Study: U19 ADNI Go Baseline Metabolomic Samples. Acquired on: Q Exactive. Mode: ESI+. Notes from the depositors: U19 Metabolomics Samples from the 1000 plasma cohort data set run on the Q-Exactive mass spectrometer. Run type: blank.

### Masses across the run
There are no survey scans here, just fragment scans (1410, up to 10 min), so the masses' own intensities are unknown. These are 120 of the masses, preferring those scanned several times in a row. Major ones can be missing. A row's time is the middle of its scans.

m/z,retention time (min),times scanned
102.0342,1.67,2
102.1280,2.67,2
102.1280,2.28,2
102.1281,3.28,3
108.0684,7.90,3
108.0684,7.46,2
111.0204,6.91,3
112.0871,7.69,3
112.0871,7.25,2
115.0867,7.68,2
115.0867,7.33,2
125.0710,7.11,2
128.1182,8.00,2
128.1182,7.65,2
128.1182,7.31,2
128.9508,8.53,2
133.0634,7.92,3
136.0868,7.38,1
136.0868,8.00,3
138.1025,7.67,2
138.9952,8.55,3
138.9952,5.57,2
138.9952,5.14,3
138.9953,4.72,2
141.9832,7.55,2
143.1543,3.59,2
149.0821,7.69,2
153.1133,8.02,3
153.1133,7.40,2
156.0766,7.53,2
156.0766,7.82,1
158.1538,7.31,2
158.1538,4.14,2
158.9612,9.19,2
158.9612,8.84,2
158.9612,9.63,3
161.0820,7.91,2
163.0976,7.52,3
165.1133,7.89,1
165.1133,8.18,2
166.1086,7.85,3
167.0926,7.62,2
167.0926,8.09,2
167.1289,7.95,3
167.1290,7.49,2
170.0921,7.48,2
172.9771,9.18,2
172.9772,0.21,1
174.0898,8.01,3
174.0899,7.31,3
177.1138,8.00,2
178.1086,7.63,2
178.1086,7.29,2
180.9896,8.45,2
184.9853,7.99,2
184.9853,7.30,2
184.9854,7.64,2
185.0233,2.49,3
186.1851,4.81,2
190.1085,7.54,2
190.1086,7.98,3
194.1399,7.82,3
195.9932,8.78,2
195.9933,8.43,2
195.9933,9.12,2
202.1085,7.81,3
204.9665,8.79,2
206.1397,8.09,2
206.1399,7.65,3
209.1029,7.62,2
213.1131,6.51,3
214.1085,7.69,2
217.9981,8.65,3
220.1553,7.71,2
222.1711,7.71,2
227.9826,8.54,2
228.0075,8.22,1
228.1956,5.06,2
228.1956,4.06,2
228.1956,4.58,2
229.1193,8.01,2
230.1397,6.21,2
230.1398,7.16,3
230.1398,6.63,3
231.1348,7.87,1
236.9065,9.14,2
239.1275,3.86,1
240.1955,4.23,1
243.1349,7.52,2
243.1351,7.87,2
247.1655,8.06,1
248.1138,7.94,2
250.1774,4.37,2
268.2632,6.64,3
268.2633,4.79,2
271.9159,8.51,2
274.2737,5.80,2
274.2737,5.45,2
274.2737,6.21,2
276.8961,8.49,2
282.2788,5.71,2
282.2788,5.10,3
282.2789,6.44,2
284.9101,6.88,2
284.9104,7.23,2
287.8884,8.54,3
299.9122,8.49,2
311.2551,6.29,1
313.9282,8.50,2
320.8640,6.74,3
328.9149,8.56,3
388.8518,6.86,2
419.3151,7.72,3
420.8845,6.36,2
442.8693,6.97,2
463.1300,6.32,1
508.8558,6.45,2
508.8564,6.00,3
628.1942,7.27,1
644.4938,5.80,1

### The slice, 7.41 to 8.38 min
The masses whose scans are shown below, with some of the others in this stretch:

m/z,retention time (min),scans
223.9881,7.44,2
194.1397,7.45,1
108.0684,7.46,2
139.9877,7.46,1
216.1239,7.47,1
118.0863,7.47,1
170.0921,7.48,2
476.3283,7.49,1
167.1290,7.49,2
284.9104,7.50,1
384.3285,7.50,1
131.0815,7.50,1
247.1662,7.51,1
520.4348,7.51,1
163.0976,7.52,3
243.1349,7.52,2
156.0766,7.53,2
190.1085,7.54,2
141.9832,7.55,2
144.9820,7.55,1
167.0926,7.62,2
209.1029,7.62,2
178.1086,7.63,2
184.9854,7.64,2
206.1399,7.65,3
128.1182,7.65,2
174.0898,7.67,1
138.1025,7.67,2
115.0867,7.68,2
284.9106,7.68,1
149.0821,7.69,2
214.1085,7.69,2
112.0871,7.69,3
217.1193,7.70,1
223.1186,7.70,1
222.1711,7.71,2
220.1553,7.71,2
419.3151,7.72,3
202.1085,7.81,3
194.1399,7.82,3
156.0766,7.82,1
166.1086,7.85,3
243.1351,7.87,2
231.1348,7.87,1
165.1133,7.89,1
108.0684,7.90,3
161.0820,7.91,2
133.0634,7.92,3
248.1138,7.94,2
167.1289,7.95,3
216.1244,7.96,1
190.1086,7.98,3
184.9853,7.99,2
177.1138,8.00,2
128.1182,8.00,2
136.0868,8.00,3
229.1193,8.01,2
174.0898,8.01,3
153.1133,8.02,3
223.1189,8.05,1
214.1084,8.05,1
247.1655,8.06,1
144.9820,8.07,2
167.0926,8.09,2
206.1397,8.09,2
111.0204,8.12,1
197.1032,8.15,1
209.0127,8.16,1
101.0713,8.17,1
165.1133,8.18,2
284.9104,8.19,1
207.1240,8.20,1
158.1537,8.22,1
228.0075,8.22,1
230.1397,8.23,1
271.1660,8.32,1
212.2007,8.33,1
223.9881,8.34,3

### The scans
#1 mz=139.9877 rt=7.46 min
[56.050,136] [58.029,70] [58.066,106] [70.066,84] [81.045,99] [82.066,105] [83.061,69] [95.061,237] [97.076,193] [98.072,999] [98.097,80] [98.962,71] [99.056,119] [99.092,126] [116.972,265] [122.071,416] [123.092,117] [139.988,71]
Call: Reads as inorganic or metal-containing ion. This scan alone may not settle the call. Confidence 0.78.

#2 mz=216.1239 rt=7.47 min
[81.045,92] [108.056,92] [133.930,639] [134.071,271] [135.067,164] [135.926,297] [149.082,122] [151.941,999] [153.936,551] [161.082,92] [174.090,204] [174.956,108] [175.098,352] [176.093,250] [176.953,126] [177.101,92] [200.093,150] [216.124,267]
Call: Ion formula probably C11H14N5+. This spectrum alone may not be enough to confirm it. Much of the strong signal is not assigned to this ion.

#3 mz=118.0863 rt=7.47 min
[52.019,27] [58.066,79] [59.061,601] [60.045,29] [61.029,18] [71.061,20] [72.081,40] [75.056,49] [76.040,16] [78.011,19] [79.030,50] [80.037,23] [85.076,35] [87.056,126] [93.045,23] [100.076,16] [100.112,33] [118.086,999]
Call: Composition C5H12NO2+; not identified further.

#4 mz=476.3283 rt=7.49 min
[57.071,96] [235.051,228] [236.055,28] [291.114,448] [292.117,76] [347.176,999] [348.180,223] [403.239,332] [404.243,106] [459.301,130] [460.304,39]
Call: [M+NH4]+ of C28H43O3P; best candidate, uncertain: bis(2,4-ditert-butylphenyl) hydrogen phosphite, CC(C)(C)c1ccc(OP(O)Oc2ccc(C(C)(C)C)cc2C(C)(C)C)c(C(C)(C)C)c1. Confidence 0.59.
Chance of each structure for C28H43O3P [M+NH4]+: bis(2,4-ditert-butylphenyl) hydrogen phosphite, CC(C)(C)c1ccc(OP(O)Oc2ccc(C(C)(C)C)cc2C(C)(C)C)c(C(C)(C)C)c1 59%; something else 41%
Assigned peaks: 57.071 = C4H9+; 235.051 = C12H12O3P+; 291.114 = C16H20O3P+; 347.176 = C20H28O3P+; 403.239 = C24H36O3P+ (C4H11N lost); 459.301 = C28H44O3P+ (NH3 lost)

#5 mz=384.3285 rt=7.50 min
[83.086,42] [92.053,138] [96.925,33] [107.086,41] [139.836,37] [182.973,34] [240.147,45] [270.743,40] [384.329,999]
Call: Low-mass fragments fit 107.086 C8H11+, 83.086 C6H11+.

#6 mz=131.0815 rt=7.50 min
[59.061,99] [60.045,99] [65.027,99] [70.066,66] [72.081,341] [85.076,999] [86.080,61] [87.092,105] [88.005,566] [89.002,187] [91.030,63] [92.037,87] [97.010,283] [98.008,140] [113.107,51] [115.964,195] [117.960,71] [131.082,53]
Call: Likely formula C5H10N2O2 ([M+H]+, ion C5H11N2O2+). Confidence 0.89.
Assigned peaks: 59.061 = C2H7N2+ (C3H4O2 lost); 60.045 = C2H6NO+ (C3H5NO lost); 70.066 = C4H8N+ (CH3NO2 lost); 72.081 = C4H10N+ (CHNO2 lost); 85.076 = C4H9N2+ (CH2O2 lost); 87.092 = C4H11N2+ (CO2 lost); 131.082 = C5H11N2O2+ precursor

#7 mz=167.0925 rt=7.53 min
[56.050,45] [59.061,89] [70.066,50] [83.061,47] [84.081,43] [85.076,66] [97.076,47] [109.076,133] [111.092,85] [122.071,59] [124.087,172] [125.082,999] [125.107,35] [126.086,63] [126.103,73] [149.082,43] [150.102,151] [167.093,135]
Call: Likely formula C7H10N4O ([M+H]+, ion C7H11N4O+). Confidence 0.89.
Chance of each structure for C7H10N4O [M+H]+: CC(=O)Nc1nc(C)nc(C)n1 (in silico) 9%; CC(=O)Nc1nnc(C)c(C)n1 (in silico) 5%; N-(4-amino-2-methylpyrimidin-5-yl)acetamide, CC(=O)Nc1cnc(C)nc1N 4%; something else 82%
Assigned peaks: 56.050 = C3H6N+; 59.061 = C2H7N2+; 70.066 = C4H8N+ (C3H3N3O lost); 83.061 = C4H7N2+ (C3H4N2O lost); 84.081 = C5H10N+ (C2HN3O lost); 85.076 = C4H9N2+ (C3H2N2O lost); 97.076 = C5H9N2+ (C2H2N2O lost); 109.076 = C6H9N2+ (CH2N2O lost); 111.092 = C6H11N2+ (CN2O lost); 122.071 = C6H8N3+ (CH3NO lost); 124.087 = C6H10N3+ (HNCO lost); 125.082 = C5H9N4+ (C2H2O lost); 149.082 = C7H9N4+ (H2O lost); 167.093 = C7H11N4O+ precursor

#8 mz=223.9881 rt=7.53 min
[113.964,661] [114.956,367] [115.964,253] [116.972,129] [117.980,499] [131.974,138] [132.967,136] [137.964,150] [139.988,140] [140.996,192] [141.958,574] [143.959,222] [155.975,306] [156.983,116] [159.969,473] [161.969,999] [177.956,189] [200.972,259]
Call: Reads as inorganic or metal-containing ion. Confidence 0.80.

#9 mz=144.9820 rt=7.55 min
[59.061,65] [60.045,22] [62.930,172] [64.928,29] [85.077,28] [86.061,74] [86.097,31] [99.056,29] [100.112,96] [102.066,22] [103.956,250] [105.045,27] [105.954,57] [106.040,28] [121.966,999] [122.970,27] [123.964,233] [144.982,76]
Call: Reads as inorganic or metal-containing ion. Confidence 0.80.

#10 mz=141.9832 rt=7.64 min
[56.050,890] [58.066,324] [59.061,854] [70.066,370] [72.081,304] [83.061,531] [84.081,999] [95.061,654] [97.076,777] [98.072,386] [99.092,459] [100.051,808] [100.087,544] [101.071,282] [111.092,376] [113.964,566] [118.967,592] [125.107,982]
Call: Not annotated.

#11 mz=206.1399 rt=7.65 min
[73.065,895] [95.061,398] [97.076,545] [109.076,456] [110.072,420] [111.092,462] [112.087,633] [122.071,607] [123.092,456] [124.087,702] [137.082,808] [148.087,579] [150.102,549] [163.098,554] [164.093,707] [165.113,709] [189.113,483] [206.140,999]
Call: Ion formula probably C10H16N5+. Confidence 0.68.
Assigned peaks: 95.061 = C5H7N2+; 97.076 = C5H9N2+; 109.076 = C6H9N2+ (C4H7N3 lost); 110.072 = C5H8N3+ (C5H8N2 lost); 111.092 = C6H11N2+ (C4H5N3 lost); 112.087 = C5H10N3+ (C5H6N2 lost); 122.071 = C6H8N3+ (C4H8N2 lost); 123.092 = C7H11N2+ (C3H5N3 lost); 124.087 = C6H10N3+ (C4H6N2 lost); 137.082 = C6H9N4+ (C4H7N lost); 148.087 = C8H10N3+ (C2H6N2 lost); 150.102 = C8H12N3+ (C2H4N2 lost); 163.098 = C8H11N4+ (C2H5N lost); 164.093 = C7H10N5+ (C3H6 lost); 165.113 = C8H13N4+ (C2H3N lost); 189.113 = C10H13N4+ (NH3 lost); 206.140 = C10H16N5+ precursor

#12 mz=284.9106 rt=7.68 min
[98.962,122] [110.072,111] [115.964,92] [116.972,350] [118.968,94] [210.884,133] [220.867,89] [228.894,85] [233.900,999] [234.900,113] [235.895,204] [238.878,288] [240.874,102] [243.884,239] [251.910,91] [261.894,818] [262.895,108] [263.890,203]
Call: Reads as inorganic or metal-containing ion. Confidence 0.80.

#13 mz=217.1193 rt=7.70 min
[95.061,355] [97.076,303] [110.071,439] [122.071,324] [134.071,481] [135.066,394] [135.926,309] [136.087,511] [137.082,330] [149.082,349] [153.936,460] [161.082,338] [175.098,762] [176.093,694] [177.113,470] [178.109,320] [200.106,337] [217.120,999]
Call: Composition C10H13N6+; not identified further. This scan alone may not settle the call. Confidence 0.95.
Assigned peaks: 95.061 = C5H7N2+; 97.076 = C5H9N2+; 110.071 = C5H8N3+; 122.071 = C6H8N3+ (C4H5N3 lost); 134.071 = C7H8N3+ (C3H5N3 lost); 135.066 = C6H7N4+ (C4H6N2 lost); 136.087 = C7H10N3+ (C3H3N3 lost); 137.082 = C6H9N4+ (C4H4N2 lost); 149.082 = C7H9N4+ (C3H4N2 lost); 161.082 = C8H9N4+ (C2H4N2 lost); 175.098 = C9H11N4+ (CH2N2 lost); 176.093 = C8H10N5+ (C2H3N lost); 178.109 = C8H12N5+ (C2HN lost); 217.120 = C10H13N6+ precursor

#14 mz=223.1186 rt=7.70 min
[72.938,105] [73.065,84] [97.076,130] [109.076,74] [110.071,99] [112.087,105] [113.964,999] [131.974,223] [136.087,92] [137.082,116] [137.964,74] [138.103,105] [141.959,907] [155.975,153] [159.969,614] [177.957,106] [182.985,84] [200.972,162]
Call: Ion formula probably C9H19O6+. This spectrum alone may not be enough to confirm it. Much of the strong signal is not assigned to this ion.

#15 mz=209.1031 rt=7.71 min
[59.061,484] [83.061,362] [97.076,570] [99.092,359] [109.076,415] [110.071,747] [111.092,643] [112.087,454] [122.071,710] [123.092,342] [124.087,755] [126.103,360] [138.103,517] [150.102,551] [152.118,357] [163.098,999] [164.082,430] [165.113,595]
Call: Ion formula probably C9H13N4O2+. Confidence 0.88.
Assigned peaks: 59.061 = C2H7N2+; 83.061 = C4H7N2+; 97.076 = C5H9N2+; 99.092 = C5H11N2+; 109.076 = C6H9N2+; 110.071 = C5H8N3+ (C4H5NO2 lost); 111.092 = C6H11N2+ (C3H2N2O2 lost); 112.087 = C5H10N3+ (C4H3NO2 lost); 122.071 = C6H8N3+ (C3H5NO2 lost); 123.092 = C7H11N2+ (C2H2N2O2 lost); 124.087 = C6H10N3+ (C3H3NO2 lost); 126.103 = C6H12N3+ (C3HNO2 lost); 138.103 = C7H12N3+ (C2HNO2 lost); 150.102 = C8H12N3+ (CHNO2 lost); 163.098 = C8H11N4+ (CH2O2 lost); 164.082 = C8H10N3O+ (CH3NO lost); 165.113 = C8H13N4+ (CO2 lost)

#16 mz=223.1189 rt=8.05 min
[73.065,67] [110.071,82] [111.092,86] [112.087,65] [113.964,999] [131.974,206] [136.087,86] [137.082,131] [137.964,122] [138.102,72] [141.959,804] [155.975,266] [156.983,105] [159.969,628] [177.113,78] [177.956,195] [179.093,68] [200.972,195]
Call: Ion formula probably C9H19O6+. This spectrum alone may not be enough to confirm it. Much of the strong signal is not assigned to this ion.

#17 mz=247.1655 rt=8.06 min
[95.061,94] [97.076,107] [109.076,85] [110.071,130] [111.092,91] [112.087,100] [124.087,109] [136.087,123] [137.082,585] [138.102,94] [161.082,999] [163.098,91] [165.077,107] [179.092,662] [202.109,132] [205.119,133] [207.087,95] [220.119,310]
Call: Ion formula probably C12H19N6+. Another ion of the same compound would help confirm this. Confidence 0.54.
Assigned peaks: 95.061 = C5H7N2+; 97.076 = C5H9N2+; 109.076 = C6H9N2+; 110.071 = C5H8N3+; 111.092 = C6H11N2+; 112.087 = C5H10N3+; 124.087 = C6H10N3+; 136.087 = C7H10N3+; 137.082 = C6H9N4+; 138.102 = C7H12N3+; 161.082 = C8H9N4+ (C4H10N2 lost); 163.098 = C8H11N4+ (C4H8N2 lost); 202.109 = C10H12N5+ (C2H7N lost); 205.119 = C9H13N6+ (C3H6 lost)

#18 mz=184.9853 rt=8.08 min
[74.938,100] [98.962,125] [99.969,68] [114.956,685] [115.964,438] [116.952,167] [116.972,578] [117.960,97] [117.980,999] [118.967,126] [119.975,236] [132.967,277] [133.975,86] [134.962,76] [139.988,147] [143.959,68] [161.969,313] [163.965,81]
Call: Reads as inorganic or metal-containing ion. Confidence 0.80.

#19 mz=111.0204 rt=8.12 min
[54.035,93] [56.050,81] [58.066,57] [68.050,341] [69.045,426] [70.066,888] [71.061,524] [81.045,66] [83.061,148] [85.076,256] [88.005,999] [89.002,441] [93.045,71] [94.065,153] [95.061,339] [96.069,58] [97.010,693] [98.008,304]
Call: Unassigned.

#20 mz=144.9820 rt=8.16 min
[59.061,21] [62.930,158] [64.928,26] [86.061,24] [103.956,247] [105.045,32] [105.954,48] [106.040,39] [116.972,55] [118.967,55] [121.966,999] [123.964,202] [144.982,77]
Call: Reads as inorganic or metal-containing ion. Confidence 0.80.

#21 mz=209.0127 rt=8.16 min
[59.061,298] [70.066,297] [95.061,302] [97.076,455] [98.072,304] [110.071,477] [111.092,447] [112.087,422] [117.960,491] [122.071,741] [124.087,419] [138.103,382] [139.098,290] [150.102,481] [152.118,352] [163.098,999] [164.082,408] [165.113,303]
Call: Reads as inorganic or metal-containing ion. This scan alone may not settle the call. Confidence 0.76.

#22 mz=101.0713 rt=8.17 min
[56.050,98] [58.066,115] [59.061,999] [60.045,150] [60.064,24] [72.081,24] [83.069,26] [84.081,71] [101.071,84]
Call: Likely formula C4H8N2O ([M+H]+, ion C4H9N2O+). Confidence 0.82.
Assigned peaks: 56.050 = C3H6N+ (CH3NO lost); 58.066 = C3H8N+ (HNCO lost); 59.061 = C2H7N2+ (C2H2O lost); 60.045 = C2H6NO+ (C2H3N lost); 101.071 = C4H9N2O+ precursor

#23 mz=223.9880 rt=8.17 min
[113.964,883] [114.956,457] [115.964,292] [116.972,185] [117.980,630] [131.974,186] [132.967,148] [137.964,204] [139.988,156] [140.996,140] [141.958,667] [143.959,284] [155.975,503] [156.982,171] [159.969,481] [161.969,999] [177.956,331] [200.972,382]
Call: Reads as inorganic or metal-containing ion. Confidence 0.80.

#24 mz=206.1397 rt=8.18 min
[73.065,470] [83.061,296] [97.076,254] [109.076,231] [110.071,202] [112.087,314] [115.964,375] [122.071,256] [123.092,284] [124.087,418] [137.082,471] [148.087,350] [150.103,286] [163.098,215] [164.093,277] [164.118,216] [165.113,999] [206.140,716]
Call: Ion formula probably C10H16N5+. This scan alone may not settle the call. Confidence 0.86.
Assigned peaks: 83.061 = C4H7N2+; 97.076 = C5H9N2+; 109.076 = C6H9N2+ (C4H7N3 lost); 110.071 = C5H8N3+ (C5H8N2 lost); 112.087 = C5H10N3+ (C5H6N2 lost); 122.071 = C6H8N3+ (C4H8N2 lost); 123.092 = C7H11N2+ (C3H5N3 lost); 124.087 = C6H10N3+ (C4H6N2 lost); 137.082 = C6H9N4+ (C4H7N lost); 148.087 = C8H10N3+ (C2H6N2 lost); 150.103 = C8H12N3+ (C2H4N2 lost); 163.098 = C8H11N4+ (C2H5N lost); 164.093 = C7H10N5+ (C3H6 lost); 164.118 = C9H14N3+ (CH2N2 lost); 165.113 = C8H13N4+ (C2H3N lost); 206.140 = C10H16N5+ precursor

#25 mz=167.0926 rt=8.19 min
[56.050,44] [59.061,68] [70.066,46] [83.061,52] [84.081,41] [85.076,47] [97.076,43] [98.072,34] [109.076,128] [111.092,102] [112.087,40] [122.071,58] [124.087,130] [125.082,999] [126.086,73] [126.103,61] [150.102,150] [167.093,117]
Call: Likely formula C7H10N4O ([M+H]+, ion C7H11N4O+). Confidence 0.89.
Chance of each structure for C7H10N4O [M+H]+: CC(=O)Nc1nc(C)nc(C)n1 (in silico) 9%; CC(=O)Nc1nnc(C)c(C)n1 (in silico) 5%; N-(4-amino-2-methylpyrimidin-5-yl)acetamide, CC(=O)Nc1cnc(C)nc1N 4%; something else 82%
Assigned peaks: 56.050 = C3H6N+; 59.061 = C2H7N2+; 70.066 = C4H8N+ (C3H3N3O lost); 83.061 = C4H7N2+ (C3H4N2O lost); 84.081 = C5H10N+ (C2HN3O lost); 85.076 = C4H9N2+ (C3H2N2O lost); 97.076 = C5H9N2+ (C2H2N2O lost); 109.076 = C6H9N2+ (CH2N2O lost); 111.092 = C6H11N2+ (CN2O lost); 122.071 = C6H8N3+ (CH3NO lost); 124.087 = C6H10N3+ (HNCO lost); 125.082 = C5H9N4+ (C2H2O lost); 167.093 = C7H11N4O+ precursor

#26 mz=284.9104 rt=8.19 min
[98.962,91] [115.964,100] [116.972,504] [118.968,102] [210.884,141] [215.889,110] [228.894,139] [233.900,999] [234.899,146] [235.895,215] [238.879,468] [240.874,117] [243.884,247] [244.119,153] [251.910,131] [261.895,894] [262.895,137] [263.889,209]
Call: Reads as inorganic or metal-containing ion. Confidence 0.80.

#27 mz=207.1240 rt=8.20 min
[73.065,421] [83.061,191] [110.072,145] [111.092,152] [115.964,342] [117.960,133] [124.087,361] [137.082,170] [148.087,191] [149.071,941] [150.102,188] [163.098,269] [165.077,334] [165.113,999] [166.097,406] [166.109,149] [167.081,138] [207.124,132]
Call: Ion formula probably C10H15N4O+. Confidence 0.88.
Assigned peaks: 73.065 = C4H9O+; 83.061 = C4H7N2+; 110.072 = C5H8N3+ (C5H7NO lost); 111.092 = C6H11N2+ (C4H4N2O lost); 124.087 = C6H10N3+ (C4H5NO lost); 137.082 = C6H9N4+ (C4H6O lost); 148.087 = C8H10N3+ (C2H5NO lost); 149.071 = C8H9N2O+ (C2H6N2 lost); 150.102 = C8H12N3+ (C2H3NO lost); 163.098 = C8H11N4+ (C2H4O lost); 165.077 = C7H9N4O+ (C3H6 lost); 165.113 = C8H13N4+ (C2H2O lost); 166.097 = C8H12N3O+ (C2H3N lost); 207.124 = C10H15N4O+ precursor

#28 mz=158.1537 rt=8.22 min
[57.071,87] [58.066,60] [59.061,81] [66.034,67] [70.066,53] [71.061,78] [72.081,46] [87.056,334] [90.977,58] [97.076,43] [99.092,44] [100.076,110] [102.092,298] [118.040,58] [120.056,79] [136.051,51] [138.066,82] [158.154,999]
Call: Likely formula C9H19NO ([M+H]+, ion C9H20NO+).

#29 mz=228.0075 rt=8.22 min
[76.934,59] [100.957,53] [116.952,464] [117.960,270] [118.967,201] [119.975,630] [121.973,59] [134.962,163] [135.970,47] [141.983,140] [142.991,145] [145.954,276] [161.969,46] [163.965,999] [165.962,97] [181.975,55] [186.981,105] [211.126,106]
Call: Reads as inorganic or metal-containing ion. Confidence 0.80.

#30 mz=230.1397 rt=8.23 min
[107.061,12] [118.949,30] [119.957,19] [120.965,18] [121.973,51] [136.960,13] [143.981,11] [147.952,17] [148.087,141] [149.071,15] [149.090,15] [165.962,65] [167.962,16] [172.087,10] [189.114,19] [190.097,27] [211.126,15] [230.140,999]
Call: Composition C12H16N5+; not identified further. This scan alone may not settle the call.

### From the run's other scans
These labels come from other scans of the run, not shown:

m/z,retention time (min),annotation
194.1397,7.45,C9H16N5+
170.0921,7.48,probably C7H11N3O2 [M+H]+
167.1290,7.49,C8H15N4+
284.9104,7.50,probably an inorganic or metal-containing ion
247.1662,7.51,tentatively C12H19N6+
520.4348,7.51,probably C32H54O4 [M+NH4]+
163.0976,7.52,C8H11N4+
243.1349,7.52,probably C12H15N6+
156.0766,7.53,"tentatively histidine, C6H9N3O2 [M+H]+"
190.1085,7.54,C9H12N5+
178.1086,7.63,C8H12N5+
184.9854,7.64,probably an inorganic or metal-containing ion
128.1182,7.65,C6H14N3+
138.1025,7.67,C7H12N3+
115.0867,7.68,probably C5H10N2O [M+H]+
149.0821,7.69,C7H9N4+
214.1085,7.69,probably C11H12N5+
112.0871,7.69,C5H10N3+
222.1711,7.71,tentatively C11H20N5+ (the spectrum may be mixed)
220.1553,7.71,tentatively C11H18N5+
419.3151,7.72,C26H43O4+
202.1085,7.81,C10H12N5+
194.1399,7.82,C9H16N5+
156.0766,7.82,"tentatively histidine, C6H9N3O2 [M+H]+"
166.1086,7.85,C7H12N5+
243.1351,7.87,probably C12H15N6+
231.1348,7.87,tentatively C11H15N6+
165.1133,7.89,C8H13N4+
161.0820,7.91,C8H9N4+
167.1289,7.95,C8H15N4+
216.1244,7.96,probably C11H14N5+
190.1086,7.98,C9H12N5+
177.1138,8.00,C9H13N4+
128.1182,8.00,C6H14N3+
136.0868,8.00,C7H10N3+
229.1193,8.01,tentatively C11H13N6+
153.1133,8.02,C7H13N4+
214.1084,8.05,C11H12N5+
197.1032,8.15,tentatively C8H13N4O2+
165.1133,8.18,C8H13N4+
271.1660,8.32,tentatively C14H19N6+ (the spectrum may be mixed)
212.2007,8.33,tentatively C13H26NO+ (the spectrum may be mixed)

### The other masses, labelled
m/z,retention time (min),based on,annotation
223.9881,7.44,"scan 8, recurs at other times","probably an inorganic or metal-containing ion (perhaps background, or a peak's tail)"
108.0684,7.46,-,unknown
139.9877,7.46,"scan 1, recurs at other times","probably an inorganic or metal-containing ion (perhaps background, or a peak's tail)"
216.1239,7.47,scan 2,tentatively C11H14N5+ (the spectrum may be mixed)
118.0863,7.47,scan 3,probably C5H12NO2+
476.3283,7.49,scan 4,"tentatively bis(2,4-ditert-butylphenyl) hydrogen phosphite, C28H43O3P [M+NH4]+, usually a lab contaminant"
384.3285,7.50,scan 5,unknown
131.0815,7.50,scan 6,probably C5H10N2O2 [M+H]+
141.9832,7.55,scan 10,unknown
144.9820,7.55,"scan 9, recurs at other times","probably an inorganic or metal-containing ion (perhaps background, or a peak's tail)"
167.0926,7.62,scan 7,probably C7H10N4O [M+H]+
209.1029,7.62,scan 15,tentatively C9H13N4O2+
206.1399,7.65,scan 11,tentatively C10H16N5+
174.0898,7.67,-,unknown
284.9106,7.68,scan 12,probably an inorganic or metal-containing ion
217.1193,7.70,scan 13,probably C10H13N6+
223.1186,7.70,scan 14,tentatively C9H19O6+ (the spectrum may be mixed)
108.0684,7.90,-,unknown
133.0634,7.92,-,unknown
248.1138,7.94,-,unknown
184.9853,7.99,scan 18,probably an inorganic or metal-containing ion
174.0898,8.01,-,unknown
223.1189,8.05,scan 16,tentatively C9H19O6+ (the spectrum may be mixed)
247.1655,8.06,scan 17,tentatively C12H19N6+
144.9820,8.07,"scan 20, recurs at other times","probably an inorganic or metal-containing ion (perhaps background, or a peak's tail)"
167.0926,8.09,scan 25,probably C7H10N4O [M+H]+
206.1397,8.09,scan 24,tentatively C10H16N5+
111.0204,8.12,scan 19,unknown
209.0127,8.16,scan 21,probably an inorganic or metal-containing ion
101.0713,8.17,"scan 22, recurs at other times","probably C4H8N2O [M+H]+ (perhaps background, or a peak's tail)"
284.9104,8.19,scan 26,probably an inorganic or metal-containing ion
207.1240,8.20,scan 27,tentatively C10H15N4O+
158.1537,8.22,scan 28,probably C9H19NO [M+H]+
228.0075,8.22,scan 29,probably an inorganic or metal-containing ion
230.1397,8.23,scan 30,probably C12H16N5+
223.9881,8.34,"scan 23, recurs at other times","probably an inorganic or metal-containing ion (perhaps background, or a peak's tail)"